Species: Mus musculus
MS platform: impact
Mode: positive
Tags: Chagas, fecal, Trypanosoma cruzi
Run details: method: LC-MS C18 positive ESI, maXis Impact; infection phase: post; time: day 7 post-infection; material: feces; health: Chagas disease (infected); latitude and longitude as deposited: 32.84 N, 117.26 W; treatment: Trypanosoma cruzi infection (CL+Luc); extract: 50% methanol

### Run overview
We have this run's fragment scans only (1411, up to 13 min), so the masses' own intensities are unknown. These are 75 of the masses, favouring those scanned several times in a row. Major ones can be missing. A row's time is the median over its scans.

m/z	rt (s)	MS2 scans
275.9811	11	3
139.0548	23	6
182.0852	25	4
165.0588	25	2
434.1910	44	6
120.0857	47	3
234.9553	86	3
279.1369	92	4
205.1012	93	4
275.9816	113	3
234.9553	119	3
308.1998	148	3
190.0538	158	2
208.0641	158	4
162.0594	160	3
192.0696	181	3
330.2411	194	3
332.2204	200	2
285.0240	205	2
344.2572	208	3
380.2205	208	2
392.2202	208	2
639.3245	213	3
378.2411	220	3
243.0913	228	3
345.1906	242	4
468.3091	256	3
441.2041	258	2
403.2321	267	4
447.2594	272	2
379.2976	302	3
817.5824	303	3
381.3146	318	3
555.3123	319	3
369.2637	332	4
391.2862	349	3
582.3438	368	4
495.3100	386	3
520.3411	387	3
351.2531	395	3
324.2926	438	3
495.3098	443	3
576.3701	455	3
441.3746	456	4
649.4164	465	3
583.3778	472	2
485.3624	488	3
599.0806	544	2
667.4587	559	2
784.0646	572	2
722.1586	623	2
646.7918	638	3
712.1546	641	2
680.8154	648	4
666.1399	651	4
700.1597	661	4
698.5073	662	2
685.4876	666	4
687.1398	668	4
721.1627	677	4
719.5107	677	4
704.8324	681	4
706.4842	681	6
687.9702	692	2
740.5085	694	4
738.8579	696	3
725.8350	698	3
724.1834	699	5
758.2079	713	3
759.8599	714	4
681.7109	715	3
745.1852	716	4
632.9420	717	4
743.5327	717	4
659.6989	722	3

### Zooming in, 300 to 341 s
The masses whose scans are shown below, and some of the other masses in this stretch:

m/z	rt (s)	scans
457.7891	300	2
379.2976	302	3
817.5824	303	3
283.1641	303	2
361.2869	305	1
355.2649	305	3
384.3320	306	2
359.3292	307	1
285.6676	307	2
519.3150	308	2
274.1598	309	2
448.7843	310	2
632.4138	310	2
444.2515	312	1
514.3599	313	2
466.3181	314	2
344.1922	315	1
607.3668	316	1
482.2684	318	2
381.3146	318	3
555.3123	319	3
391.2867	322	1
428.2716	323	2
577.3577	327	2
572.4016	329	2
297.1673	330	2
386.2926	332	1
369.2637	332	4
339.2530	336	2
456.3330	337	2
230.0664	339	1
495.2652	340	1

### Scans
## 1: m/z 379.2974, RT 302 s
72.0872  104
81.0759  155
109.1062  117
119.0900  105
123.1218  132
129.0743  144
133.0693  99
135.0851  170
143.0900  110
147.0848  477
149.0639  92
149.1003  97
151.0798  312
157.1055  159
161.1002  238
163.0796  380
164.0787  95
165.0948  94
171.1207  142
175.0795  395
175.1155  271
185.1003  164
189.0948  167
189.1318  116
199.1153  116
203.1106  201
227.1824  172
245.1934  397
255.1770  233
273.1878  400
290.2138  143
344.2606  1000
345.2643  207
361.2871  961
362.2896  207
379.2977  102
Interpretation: Ion formula probably C22H39N2O3+. A better scan would help confirm this. Much of the strong signal is not assigned to this ion.

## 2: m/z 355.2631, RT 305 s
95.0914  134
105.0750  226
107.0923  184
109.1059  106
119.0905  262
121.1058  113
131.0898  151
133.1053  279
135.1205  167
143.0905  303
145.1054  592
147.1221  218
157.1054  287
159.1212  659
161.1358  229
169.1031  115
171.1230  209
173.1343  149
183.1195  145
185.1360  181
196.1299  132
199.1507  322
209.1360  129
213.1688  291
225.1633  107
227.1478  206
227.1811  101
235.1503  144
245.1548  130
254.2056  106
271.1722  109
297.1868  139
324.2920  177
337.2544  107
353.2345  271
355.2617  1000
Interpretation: Composition C24H35O2+; not identified further. Much of the strong signal is not assigned to this ion.

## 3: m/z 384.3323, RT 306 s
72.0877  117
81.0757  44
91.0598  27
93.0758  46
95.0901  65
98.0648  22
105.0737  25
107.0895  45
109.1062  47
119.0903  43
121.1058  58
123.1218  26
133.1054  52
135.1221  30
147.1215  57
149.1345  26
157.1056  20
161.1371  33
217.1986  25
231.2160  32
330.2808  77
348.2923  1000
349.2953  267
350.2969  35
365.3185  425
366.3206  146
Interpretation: Unassigned.

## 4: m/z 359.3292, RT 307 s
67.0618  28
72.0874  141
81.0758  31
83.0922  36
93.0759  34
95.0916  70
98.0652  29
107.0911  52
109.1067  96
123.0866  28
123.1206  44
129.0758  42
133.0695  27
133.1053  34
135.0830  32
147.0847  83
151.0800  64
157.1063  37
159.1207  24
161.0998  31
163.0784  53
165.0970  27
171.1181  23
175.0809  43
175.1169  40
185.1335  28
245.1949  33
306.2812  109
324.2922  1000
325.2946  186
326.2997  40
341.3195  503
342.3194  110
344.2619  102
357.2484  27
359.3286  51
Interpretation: Ion formula probably C20H43N2O3+. Estimated probability 0.65.
Structure candidates for C20H42N2O3 [M+H]+, most likely first:
- NCCCCNC(=O)CCCCCCCCC(O)CCCCCCO (in silico), p=7%
- NCCCCNC(=O)CCCCCCCC(O)CCCCCCCO (in silico), p=6%
- something else, p=87%
Peaks:
- 359.3286 = C20H43N2O3+ precursor
- 341.3195 = C20H41N2O2+ (loss of H2O)
- 324.2922 = C20H38NO2+ (loss of H2O + NH3)
- 306.2812 = C20H36NO+ (loss of 2 H2O + NH3)

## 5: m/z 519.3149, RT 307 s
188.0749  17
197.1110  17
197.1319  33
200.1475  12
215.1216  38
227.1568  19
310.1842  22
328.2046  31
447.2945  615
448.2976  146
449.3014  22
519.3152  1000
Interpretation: Ion formula probably C24H48NaO10+. This ion alone may not settle the call. Estimated probability 0.69.

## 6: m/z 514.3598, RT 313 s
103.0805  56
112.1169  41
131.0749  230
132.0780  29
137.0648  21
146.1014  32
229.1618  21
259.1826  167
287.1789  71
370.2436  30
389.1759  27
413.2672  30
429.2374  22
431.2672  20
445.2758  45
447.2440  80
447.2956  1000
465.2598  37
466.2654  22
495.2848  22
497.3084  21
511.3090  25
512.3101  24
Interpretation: Ion formula probably C24H52NO10+. A better scan would help confirm this. Estimated probability 0.75.
Peaks:
- 447.2956 = C23H43O8+

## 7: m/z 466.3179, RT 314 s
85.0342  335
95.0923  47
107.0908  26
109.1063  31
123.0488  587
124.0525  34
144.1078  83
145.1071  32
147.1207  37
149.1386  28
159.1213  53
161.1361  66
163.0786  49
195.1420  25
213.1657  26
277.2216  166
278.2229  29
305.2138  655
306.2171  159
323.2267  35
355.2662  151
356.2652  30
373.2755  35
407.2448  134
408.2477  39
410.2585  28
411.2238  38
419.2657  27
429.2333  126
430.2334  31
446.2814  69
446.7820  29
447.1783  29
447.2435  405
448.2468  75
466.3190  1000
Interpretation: Composition C26H44NO6+; not identified further.

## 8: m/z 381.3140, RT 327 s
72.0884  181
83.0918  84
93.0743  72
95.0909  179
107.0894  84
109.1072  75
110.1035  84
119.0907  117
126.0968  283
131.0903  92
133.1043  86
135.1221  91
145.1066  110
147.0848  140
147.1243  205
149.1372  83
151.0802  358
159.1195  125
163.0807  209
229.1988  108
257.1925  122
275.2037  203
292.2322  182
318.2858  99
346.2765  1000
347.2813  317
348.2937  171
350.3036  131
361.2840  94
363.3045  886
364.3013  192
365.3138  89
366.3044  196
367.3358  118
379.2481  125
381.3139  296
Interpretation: Ion formula probably C22H41N2O3+. A better scan would help confirm this. Much of the strong signal is not assigned to this ion.

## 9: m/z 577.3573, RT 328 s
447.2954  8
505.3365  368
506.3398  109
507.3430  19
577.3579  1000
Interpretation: Ion C27H54NaO11+, likely [M+Na]+ of C27H54O11; structure open. Estimated probability 0.85. Class: Organooxygen compounds. This ion alone may not settle the call.

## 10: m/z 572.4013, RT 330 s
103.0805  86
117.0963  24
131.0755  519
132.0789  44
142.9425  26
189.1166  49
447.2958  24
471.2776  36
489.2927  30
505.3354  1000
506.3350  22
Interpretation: Comes out with scan 9, and together they fit one molecule, C27H54O11, as [M+Na]+ there and [M+NH4]+ here. That would make the ion C27H58NO11+.
Structure candidates for C27H54O11 [M+NH4]+, most likely first:
- CC(O)COC(C)COC(C)COC(C)COC(C)COC(C)COC(C)COC(C)COC(C)C(=O)O (in silico), p=17%
- CC(O)COC(C)COC(C)COC(C)C(=O)OC(C)COC(C)COC(C)COC(C)COC(C)CO, p=5%
- CC(O)COC(C)COC(C)COC(C)COC(C)COC(C)COC(C)COC(C)COCCC(=O)O, p=3%
- something else, p=75%
Peaks:
- 505.3354 = C26H49O9+

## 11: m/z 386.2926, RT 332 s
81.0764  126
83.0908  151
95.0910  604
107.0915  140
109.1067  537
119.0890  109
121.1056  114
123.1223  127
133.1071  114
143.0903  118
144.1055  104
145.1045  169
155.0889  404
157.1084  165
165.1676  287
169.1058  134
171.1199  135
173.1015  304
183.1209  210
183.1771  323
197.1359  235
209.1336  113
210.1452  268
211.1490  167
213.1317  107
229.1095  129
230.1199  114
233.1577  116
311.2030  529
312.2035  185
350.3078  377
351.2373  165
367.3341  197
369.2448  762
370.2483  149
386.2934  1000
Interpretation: Ion formula probably C21H40NO5+. A better scan would help confirm this. Much of the strong signal is not assigned to this ion.

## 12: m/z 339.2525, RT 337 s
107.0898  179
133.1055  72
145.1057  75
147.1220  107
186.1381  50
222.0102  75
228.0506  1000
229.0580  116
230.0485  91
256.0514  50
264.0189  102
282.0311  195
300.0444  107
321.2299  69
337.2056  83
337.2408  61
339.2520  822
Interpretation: Composition C18H36NaO4+; not identified further. This ion alone may not settle the call. Much of the strong signal is not assigned to this ion.

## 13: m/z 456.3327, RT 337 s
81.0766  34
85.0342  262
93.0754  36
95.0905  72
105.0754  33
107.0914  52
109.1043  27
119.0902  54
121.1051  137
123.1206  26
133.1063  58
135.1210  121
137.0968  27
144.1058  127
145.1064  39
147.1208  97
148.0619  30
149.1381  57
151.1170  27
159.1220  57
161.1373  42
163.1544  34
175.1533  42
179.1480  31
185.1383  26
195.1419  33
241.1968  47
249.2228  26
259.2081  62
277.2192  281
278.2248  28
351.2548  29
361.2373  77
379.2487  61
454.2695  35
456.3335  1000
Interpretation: A weak lead: CAR 18:2;O2, C25H45NO6, [M+H]+.

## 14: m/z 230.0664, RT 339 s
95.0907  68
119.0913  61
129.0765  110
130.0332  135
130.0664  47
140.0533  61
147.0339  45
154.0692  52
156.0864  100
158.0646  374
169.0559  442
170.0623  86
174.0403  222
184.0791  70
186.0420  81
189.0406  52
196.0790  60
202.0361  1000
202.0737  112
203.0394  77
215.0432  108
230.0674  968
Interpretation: Ranked ion formulas (unconfirmed): C10H16NOS2+, score 0.33. Mass differences fit C2H4 to 202.0361.

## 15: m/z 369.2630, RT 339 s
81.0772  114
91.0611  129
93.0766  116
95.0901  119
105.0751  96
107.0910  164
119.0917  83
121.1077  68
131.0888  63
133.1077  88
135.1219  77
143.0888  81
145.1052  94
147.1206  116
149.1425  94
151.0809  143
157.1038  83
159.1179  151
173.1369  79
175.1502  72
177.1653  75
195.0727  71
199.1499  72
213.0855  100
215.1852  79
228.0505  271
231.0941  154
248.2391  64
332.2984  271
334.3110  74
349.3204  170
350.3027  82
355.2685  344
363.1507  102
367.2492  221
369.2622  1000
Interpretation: Ion formula probably C21H37O5+. A better scan would help confirm this. Much of the strong signal is not assigned to this ion.

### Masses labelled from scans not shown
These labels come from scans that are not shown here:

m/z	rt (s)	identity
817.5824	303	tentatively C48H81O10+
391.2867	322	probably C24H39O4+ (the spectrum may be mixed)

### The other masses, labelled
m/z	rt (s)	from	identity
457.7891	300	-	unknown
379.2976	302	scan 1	tentatively C22H39N2O3+ (the spectrum may be mixed)
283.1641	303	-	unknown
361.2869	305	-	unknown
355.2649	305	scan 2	probably C24H35O2+ (the spectrum may be mixed)
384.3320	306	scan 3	unknown
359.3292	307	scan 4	tentatively C20H43N2O3+
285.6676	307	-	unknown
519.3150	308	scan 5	tentatively C24H48NaO10+
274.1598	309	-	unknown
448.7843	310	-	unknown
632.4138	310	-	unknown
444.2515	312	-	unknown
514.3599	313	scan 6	tentatively C24H52NO10+
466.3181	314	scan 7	probably C26H44NO6+
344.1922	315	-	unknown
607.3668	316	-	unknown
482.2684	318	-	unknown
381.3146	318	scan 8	tentatively C22H41N2O3+ (the spectrum may be mixed)
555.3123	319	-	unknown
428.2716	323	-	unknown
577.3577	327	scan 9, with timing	probably [M+Na]+ of the molecule that gives 572.4016 (C27H54O11)
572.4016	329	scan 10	probably C27H54O11 [M+NH4]+
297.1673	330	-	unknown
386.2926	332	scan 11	tentatively C21H40NO5+ (the spectrum may be mixed)
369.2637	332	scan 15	tentatively C21H37O5+ (the spectrum may be mixed)
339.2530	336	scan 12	probably C18H36NaO4+ (the spectrum may be mixed)
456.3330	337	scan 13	tentatively CAR 18:2;O2, C25H45NO6 [M+H]+
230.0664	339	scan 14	unknown
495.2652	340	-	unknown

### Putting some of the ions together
- At 329 s, 2 masses probably come from one molecule, C27H54O11: 572.4016 [M+NH4]+ and 577.3577 [M+Na]+.